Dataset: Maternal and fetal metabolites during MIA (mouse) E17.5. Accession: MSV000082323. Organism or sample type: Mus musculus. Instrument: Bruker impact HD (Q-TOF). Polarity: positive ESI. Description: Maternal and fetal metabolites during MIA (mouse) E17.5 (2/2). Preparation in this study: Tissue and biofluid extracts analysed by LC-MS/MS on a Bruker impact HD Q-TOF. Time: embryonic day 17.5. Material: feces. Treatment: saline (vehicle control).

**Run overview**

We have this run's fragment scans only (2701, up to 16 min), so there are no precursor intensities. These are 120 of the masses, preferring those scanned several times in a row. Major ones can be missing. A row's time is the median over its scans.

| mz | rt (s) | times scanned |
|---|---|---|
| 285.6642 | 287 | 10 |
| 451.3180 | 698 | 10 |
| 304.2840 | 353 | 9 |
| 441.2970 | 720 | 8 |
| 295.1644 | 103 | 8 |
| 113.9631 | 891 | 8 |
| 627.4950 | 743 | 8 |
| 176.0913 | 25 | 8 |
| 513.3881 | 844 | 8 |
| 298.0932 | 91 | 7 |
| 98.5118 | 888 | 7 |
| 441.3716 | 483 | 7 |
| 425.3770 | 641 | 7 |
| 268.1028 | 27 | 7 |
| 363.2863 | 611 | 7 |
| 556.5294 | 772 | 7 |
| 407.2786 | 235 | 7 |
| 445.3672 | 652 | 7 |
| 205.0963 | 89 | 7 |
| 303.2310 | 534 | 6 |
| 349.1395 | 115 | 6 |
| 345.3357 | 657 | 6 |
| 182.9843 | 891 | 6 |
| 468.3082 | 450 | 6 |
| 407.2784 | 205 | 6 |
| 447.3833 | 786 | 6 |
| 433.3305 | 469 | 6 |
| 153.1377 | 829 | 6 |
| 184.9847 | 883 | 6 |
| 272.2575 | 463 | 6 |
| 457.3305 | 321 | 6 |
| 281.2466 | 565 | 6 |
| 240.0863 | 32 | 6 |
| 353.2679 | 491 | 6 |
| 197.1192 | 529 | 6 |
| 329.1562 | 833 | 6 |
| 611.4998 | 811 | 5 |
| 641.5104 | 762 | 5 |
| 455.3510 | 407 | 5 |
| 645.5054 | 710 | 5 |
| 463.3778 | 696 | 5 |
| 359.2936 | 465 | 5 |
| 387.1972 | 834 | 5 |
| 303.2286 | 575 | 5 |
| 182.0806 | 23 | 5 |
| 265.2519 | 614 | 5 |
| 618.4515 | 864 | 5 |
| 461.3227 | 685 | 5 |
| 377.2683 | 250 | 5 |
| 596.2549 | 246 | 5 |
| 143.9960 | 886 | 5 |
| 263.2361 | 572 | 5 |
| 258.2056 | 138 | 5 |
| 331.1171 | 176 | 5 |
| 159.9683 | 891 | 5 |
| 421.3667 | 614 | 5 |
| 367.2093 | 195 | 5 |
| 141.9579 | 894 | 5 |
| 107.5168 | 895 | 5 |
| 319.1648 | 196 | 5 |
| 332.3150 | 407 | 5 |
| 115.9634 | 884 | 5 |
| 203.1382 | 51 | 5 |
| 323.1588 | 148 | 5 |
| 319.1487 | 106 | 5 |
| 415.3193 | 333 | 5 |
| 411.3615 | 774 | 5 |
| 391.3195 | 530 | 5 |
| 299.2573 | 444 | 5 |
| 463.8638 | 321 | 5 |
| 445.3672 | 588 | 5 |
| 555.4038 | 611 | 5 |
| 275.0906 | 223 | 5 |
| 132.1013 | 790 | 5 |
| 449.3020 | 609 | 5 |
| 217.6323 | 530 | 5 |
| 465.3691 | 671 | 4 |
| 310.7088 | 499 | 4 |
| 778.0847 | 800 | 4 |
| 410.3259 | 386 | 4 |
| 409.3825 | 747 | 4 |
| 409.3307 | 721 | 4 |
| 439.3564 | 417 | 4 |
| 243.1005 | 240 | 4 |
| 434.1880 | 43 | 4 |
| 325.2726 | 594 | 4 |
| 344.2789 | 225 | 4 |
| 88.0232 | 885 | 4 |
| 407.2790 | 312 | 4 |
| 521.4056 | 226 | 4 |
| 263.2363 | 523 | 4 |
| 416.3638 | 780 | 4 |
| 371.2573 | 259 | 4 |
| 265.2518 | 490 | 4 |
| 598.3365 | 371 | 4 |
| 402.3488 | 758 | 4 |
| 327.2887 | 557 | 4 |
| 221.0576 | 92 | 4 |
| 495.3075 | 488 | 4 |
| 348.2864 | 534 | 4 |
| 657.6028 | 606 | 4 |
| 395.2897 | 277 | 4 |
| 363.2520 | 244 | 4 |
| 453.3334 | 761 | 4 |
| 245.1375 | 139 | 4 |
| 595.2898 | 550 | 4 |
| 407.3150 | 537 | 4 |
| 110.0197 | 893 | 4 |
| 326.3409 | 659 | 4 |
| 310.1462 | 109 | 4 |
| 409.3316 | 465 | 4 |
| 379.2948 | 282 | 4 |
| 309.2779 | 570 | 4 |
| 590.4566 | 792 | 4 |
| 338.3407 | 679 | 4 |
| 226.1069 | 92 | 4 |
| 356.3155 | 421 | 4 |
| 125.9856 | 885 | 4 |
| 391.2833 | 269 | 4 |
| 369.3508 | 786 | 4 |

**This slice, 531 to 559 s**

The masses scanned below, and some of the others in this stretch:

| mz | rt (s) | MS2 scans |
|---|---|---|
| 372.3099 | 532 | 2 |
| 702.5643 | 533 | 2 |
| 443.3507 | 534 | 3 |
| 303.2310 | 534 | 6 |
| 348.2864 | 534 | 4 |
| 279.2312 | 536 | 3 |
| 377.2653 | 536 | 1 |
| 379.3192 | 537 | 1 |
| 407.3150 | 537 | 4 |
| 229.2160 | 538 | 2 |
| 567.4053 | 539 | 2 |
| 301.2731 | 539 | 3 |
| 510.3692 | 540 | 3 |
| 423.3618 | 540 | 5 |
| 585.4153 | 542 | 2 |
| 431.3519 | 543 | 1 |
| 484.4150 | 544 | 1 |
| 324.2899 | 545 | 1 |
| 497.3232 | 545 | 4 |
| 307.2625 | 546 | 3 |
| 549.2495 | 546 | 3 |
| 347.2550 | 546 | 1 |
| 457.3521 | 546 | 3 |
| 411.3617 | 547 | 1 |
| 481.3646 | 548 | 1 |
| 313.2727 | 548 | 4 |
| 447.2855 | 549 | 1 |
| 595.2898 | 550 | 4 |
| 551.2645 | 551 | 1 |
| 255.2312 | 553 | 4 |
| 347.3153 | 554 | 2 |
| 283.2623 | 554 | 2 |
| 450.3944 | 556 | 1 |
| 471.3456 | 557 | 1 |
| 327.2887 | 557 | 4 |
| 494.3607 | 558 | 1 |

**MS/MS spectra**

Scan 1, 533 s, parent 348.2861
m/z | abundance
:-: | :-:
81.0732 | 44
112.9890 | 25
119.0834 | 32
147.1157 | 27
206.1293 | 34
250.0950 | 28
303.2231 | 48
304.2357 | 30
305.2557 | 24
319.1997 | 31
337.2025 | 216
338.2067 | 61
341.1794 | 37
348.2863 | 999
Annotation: Composition C20H39NNaO2+; not identified further. This ion alone may not settle the call.

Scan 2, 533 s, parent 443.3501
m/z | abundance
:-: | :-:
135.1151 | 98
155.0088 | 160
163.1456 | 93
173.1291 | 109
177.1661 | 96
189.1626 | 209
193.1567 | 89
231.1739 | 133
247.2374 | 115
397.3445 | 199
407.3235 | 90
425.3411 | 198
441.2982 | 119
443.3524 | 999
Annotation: Composition C29H47O3+; not identified further. (p = 0.99).
Peak assignments: 135.1151 C10H15+ | 189.1626 C14H21+ | 193.1567 C13H21O+ | 231.1739 C16H23O+ | 397.3445 C28H45O+ | 425.3411 C29H45O2+ | 443.3524 precursor

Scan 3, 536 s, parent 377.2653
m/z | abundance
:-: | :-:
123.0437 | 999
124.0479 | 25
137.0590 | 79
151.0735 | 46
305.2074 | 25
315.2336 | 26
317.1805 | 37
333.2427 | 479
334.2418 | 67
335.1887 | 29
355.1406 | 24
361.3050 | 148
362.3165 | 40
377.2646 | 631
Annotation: Best ion formula, uncertain: C23H37O4+. This scan alone may not settle the call. (p = 0.58).
Peak assignments: 123.0437 C7H7O2+ | 137.0590 C8H9O2+ | 151.0735 C9H11O2+ | 333.2427 C21H33O3+ | 377.2646 precursor

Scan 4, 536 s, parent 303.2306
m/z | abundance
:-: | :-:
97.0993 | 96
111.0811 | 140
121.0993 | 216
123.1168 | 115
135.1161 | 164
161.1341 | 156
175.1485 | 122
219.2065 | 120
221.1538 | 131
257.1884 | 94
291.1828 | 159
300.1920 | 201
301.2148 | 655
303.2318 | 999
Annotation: Composition C20H31O2+; not identified further.

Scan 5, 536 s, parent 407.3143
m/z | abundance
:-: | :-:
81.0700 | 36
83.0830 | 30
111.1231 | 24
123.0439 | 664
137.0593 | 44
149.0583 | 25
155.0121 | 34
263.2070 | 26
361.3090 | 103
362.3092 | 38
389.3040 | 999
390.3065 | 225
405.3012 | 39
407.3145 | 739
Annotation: Likely formula C25H42O4 ([M+H]+, ion C25H43O4+). (p = 0.96).
Possible structures for C25H42O4 [M+H]+ (probability): O=C(O)CCCCCCCCCCCCCCCCCCc1cc(O)cc(O)c1 (in silico) 0.10 | other 0.90
Peak assignments: 123.0439 C7H7O2+ | 137.0593 C8H9O2+ | 361.3090 C24H41O2+ | 389.3040 C25H41O3+ | 407.3145 precursor

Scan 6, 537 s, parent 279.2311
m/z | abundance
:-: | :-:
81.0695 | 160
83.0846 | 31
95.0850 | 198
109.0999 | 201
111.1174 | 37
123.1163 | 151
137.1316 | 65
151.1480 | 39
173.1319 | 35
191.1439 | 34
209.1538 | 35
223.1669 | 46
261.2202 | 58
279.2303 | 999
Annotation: Tentative: FA 18:3 (C18H30O2, [M+H]+).
Peak assignments: 81.0695 C6H9+ | 83.0846 C6H11+ | 95.0850 C7H11+ | 109.0999 C8H13+ | 123.1163 C9H15+ | 137.1316 C10H17+ | 151.1480 C11H19+ | 209.1538 C13H21O2+ | 223.1669 C14H23O2+ | 261.2202 C18H29O+ | 279.2303 precursor

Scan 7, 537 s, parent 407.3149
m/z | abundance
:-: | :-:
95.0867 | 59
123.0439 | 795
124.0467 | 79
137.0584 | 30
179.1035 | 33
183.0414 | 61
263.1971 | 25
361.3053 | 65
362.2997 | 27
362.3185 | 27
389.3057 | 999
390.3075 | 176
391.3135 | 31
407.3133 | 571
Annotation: Likely formula C25H42O4 ([M+H]+, ion C25H43O4+). (p = 0.97).
Possible structures for C25H42O4 [M+H]+ (probability): O=C(O)CCCCCCCCCCCCCCCCCCc1cc(O)cc(O)c1 (in silico) 0.10 | other 0.90
Peak assignments: 123.0439 C7H7O2+ | 389.3057 C25H41O3+ | 407.3133 precursor

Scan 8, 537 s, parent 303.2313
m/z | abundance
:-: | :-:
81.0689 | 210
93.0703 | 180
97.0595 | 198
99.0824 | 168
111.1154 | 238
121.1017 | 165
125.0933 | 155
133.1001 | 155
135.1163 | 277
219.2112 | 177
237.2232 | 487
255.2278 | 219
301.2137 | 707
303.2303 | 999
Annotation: Composition C20H31O2+; not identified further.

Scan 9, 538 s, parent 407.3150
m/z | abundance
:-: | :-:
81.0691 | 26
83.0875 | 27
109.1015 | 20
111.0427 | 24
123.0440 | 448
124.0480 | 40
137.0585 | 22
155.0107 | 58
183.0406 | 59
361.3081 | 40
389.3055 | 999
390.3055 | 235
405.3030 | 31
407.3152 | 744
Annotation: Likely formula C25H42O4 ([M+H]+, ion C25H43O4+). (p = 0.98).
Possible structures for C25H42O4 [M+H]+ (probability): O=C(O)CCCCCCCCCCCCCCCCCCc1cc(O)cc(O)c1 (in silico) 0.10 | other 0.90
Peak assignments: 123.0440 C7H7O2+ | 361.3081 C24H41O2+ | 389.3055 C25H41O3+ | 407.3152 precursor

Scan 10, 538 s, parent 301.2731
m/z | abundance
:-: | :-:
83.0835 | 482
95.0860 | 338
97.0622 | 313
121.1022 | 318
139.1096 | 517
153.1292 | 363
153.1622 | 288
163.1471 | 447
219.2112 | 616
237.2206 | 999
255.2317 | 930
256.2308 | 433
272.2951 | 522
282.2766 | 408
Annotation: Composition C18H37O3+; not identified further.

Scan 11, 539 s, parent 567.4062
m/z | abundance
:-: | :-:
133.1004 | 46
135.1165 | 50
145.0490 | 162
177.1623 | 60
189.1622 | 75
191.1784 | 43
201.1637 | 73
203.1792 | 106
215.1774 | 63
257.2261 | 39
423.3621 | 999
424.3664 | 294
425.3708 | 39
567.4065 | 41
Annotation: Best ion formula, uncertain: C36H55O5+. (p = 0.88). Likely class: Prenol lipids.
Possible structures for C36H56O6 [M+H-H2O]+ (probability): CC1=C(O)C(=O)CC(OC2CC(C)(C)CC3C4=CCC5C6(C)CCC(O)C(C)(CO)C6CCC5(C)C4(C)CCC23C)O1 0.14 | other 0.86
Peak assignments: 133.1004 C10H13+ | 135.1165 C10H15+ | 145.0490 C6H9O4+ | 177.1623 C13H21+ | 189.1622 C14H21+ | 191.1784 C14H23+ | 201.1637 C15H21+ | 203.1792 C15H23+ | 215.1774 C16H23+ | 423.3621 C30H47O+ | 567.4065 precursor

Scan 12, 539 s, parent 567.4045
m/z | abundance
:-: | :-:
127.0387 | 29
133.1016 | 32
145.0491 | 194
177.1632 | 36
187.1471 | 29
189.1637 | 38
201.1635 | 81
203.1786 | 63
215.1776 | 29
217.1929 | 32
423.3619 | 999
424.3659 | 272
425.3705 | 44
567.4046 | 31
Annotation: Best ion formula, uncertain: C36H55O5+. (p = 0.88). Likely class: Prenol lipids.
Possible structures for C36H56O6 [M+H-H2O]+ (probability): CC1=C(O)C(=O)CC(OC2CC(C)(C)CC3C4=CCC5C6(C)CCC(O)C(C)(CO)C6CCC5(C)C4(C)CCC23C)O1 0.14 | other 0.86
Peak assignments: 145.0491 C6H9O4+ | 201.1635 C15H21+ | 203.1786 C15H23+ | 423.3619 C30H47O+ | 567.4046 precursor

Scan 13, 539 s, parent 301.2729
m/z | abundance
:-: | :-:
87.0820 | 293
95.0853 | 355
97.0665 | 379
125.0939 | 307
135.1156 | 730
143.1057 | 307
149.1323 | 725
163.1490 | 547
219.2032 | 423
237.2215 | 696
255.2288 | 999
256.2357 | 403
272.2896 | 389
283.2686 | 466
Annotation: Composition C18H37O3+; not identified further.

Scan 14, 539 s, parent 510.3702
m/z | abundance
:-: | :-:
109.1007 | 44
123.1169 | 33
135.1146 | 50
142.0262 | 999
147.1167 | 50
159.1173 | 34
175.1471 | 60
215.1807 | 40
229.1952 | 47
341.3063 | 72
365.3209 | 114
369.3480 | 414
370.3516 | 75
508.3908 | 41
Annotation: C29H52NO4P, [M+H]+: CC(C)CCCC(C)C1CCC2C3CC=C4CC(OP(=O)(O)OCCN)CCC4(C)C3CCC12C or an isomer (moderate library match).
Peak assignments: 109.1007 C8H13+ | 123.1169 C9H15+ | 142.0262 C2H9NO4P+ | 147.1167 C11H15+ | 175.1471 C13H19+ | 229.1952 C17H25+ | 369.3480 C27H45+

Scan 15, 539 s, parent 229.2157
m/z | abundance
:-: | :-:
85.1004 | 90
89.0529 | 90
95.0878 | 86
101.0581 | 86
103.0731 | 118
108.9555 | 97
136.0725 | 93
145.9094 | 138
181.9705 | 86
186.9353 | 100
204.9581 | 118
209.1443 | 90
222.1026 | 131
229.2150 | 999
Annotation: Likely formula C14H28O2 ([M+H]+, ion C14H29O2+).

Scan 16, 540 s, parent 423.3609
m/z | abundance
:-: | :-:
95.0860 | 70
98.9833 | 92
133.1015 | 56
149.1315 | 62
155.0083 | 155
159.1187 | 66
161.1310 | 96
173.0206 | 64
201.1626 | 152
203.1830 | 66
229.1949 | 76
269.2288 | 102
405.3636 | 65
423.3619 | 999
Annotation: Best ion formula, uncertain: C30H47O+.

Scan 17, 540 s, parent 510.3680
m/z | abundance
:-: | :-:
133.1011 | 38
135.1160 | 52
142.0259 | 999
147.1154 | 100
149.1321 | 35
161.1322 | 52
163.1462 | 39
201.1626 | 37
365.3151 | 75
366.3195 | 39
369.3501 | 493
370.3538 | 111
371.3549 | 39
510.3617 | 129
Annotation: [M+H]+ of C29H52NO4P; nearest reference CC(C)CCCC(C)C1CCC2C3CC=C4CC(OP(=O)(O)OCCN)CCC4(C)C3CCC12C, or a close isomer.
Peak assignments: 133.1011 C10H13+ | 135.1160 C10H15+ | 142.0259 C2H9NO4P+ | 147.1154 C11H15+ | 149.1321 C11H17+ | 161.1322 C12H17+ | 201.1626 C15H21+ | 369.3501 C27H45+

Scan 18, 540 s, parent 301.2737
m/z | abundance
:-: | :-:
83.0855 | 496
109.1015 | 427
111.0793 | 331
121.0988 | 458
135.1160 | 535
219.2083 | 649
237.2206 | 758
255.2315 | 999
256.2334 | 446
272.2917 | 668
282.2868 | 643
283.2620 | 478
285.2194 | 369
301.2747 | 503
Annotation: Composition C18H37O3+; not identified further.

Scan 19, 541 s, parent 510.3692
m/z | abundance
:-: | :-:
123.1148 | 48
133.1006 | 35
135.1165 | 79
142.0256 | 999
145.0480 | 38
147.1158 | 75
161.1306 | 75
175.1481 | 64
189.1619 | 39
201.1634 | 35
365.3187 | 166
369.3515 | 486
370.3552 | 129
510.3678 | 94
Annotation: Level 3: C29H52NO4P | [M+H]+ | CC(C)CCCC(C)C1CCC2C3CC=C4CC(OP(=O)(O)OCCN)CCC4(C)C3CCC12C or isomer.
Peak assignments: 133.1006 C10H13+ | 135.1165 C10H15+ | 142.0256 C2H9NO4P+ | 147.1158 C11H15+ | 161.1306 C12H17+ | 175.1481 C13H19+ | 189.1619 C14H21+ | 201.1634 C15H21+ | 369.3515 C27H45+ | 510.3678 precursor

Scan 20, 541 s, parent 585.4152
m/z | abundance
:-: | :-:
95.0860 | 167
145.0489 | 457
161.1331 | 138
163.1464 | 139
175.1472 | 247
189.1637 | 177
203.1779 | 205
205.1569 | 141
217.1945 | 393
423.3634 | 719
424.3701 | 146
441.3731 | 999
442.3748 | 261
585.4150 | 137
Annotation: Best ion formula, uncertain: C36H57O6+. (p = 0.86).
Peak assignments: 95.0860 C7H11+ | 145.0489 C6H9O4+ | 163.1464 C12H19+ | 175.1472 C13H19+ | 189.1637 C14H21+ | 203.1779 C15H23+ | 205.1569 C14H21O+ | 217.1945 C16H25+ | 424.3701 C30H48O+• | 441.3731 C30H49O2+ | 585.4150 precursor

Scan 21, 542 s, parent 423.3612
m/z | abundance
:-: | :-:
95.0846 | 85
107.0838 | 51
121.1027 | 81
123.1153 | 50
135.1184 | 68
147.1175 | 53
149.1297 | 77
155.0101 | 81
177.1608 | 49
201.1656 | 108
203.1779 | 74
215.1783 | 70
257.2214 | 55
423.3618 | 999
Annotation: Composition C30H47O+; not identified further.

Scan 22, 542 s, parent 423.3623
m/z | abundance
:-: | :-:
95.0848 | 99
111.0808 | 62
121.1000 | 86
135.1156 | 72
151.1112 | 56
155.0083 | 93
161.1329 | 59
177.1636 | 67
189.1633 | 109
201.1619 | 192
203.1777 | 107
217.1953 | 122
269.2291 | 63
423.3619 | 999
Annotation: Composition C30H47O+; not identified further. (p = 0.98).
Peak assignments: 95.0848 C7H11+ | 111.0808 C7H11O+ | 121.1000 C9H13+ | 135.1156 C10H15+ | 151.1112 C10H15O+ | 177.1636 C13H21+ | 189.1633 C14H21+ | 201.1619 C15H21+ | 203.1777 C15H23+ | 217.1953 C16H25+ | 423.3619 precursor

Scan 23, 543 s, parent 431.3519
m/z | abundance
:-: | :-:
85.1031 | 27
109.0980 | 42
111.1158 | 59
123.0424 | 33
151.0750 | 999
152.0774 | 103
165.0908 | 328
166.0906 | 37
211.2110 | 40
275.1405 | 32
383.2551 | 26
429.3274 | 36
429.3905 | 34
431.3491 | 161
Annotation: Best ion formula, uncertain: C28H47O3+. (p = 0.85).
Peak assignments: 111.1158 C8H15+ | 151.0750 C9H11O2+ | 165.0908 C10H13O2+ | 431.3491 precursor

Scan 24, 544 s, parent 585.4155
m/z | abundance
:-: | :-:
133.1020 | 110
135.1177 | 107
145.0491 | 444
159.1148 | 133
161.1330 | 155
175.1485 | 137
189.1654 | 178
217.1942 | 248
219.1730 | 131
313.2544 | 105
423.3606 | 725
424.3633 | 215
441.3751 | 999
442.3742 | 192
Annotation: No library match. No formula scored well. Mass differences fit C6H10O5 to 423.3606.

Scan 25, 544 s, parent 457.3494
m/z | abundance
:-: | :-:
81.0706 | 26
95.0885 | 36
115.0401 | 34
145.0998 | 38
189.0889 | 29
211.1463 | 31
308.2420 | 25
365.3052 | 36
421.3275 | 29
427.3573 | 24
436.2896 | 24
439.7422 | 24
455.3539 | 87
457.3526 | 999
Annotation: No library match. No formula scored well. Mass differences fit 2 H2O to 421.3275. By mass alone: 81.0706 C6H9+.

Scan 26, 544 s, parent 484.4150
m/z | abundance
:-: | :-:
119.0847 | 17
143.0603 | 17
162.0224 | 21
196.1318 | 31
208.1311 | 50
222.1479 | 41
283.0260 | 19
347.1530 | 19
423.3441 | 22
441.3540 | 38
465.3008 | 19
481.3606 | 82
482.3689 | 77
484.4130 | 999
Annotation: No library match. No formula scored well. By mass alone: 119.0847 C9H11+.

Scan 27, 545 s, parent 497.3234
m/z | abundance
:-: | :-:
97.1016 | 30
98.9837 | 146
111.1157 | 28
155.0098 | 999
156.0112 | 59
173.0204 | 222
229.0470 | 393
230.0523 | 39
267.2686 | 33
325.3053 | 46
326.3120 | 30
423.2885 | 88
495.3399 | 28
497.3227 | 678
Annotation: Likely the lipid LPG O-18:1 (C24H49O8P, [M+H]+). (p = 0.89).
Peak assignments: 98.9837 H4O4P+ | 155.0098 C3H8O5P+ | 173.0204 C3H10O6P+ | 497.3227 precursor

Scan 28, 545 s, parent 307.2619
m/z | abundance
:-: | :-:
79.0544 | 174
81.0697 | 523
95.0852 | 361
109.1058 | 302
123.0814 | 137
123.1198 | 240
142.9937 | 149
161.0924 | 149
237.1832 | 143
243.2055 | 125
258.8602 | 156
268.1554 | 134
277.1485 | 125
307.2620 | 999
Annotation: Composition C20H35O2+; not identified further.

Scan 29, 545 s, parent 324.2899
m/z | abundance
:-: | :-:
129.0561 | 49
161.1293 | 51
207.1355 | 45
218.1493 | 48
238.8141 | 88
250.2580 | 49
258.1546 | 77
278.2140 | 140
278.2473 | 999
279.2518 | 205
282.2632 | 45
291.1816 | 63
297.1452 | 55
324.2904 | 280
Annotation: Best ion formula, uncertain: C20H38NO2+. (p = 0.90).
Peak assignments: 278.2473 C18H32NO+ | 324.2904 precursor

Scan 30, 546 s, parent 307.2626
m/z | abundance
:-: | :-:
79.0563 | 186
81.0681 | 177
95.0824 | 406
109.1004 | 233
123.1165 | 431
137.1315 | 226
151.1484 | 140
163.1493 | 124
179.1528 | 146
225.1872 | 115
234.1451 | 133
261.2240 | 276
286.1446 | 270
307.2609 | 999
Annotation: Composition C20H35O2+; not identified further.

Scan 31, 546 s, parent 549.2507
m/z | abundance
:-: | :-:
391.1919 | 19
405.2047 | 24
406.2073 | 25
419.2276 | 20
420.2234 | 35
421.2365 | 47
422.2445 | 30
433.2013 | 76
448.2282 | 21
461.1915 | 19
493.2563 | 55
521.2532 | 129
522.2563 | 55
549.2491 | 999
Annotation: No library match. No formula scored well. Mass differences fit CO to 521.2532.

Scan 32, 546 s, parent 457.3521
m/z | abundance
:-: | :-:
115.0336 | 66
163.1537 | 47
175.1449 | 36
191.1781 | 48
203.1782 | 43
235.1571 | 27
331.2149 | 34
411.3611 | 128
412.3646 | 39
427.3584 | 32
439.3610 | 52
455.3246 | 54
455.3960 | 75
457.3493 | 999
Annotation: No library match. No formula scored well. By mass alone: 163.1537 C6H19N4O+.

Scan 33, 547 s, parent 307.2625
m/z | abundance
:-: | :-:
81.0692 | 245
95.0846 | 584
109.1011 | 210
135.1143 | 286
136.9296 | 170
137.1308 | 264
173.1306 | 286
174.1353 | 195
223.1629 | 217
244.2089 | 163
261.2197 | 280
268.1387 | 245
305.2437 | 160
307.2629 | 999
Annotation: A weak lead: FA 18:3 ethyl ester, C20H34O2, [M+H]+. Some main peaks are unassigned, so the spectrum may be mixed.

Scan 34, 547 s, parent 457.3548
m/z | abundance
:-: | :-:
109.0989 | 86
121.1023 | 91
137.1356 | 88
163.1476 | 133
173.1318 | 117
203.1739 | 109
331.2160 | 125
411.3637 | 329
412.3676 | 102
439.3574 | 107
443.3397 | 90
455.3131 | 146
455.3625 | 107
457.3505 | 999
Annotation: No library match. No formula scored well. By mass alone: 173.1318 C13H17+, 163.1476 C12H19+.

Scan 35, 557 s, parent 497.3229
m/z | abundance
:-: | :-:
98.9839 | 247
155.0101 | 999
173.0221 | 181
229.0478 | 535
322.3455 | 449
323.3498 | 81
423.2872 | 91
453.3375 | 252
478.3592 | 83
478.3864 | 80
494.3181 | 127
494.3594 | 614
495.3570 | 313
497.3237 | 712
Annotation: Best ion formula, uncertain: C24H50O8P+. This scan alone may not settle the call.

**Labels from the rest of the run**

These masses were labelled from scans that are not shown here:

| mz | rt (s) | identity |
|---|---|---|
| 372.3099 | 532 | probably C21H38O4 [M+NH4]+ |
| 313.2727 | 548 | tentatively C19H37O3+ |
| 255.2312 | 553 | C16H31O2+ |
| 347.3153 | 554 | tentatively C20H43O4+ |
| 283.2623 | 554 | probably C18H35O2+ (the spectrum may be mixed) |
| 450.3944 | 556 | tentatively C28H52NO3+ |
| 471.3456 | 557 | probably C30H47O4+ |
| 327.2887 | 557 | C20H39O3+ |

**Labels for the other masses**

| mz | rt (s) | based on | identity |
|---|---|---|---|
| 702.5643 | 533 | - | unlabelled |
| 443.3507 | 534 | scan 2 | C29H47O3+ |
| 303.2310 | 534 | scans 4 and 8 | probably C20H31O2+ |
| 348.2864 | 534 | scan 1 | probably C20H39NNaO2+ |
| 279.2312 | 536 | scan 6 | tentatively FA 18:3 or an isomer, C18H30O2 [M+H]+ |
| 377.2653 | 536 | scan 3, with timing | tentatively C23H37O4+, though it may just be [M+Na]+ of the molecule that gives 372.3099 (C21H38O4) |
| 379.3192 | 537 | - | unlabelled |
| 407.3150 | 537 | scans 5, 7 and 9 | probably C25H42O4 [M+H]+ |
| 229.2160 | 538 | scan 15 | probably C14H28O2 [M+H]+ |
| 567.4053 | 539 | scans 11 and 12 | tentatively C36H55O5+ |
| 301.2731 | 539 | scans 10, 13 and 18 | probably C18H37O3+ |
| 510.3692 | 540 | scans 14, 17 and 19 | tentatively CC(C)CCCC(C)C1CCC2C3CC=C4CC(OP(=O)(O)OCCN)CCC4(C)C3CCC12C or an isomer, C29H52NO4P [M+H]+ |
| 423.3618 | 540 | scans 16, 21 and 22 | tentatively C30H47O+ |
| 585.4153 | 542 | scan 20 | tentatively C36H57O6+ |
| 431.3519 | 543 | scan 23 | tentatively C28H47O3+ |
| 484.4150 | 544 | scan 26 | unlabelled |
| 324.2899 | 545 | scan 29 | tentatively C20H38NO2+ |
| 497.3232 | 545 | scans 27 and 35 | likely LPG O-18:1, C24H49O8P [M+H]+ |
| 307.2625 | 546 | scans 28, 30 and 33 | tentatively FA 18:3 ethyl ester, C20H34O2 [M+H]+ (the spectrum may be mixed) |
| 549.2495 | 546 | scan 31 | unlabelled |
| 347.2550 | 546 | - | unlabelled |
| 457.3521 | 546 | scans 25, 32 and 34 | unlabelled |
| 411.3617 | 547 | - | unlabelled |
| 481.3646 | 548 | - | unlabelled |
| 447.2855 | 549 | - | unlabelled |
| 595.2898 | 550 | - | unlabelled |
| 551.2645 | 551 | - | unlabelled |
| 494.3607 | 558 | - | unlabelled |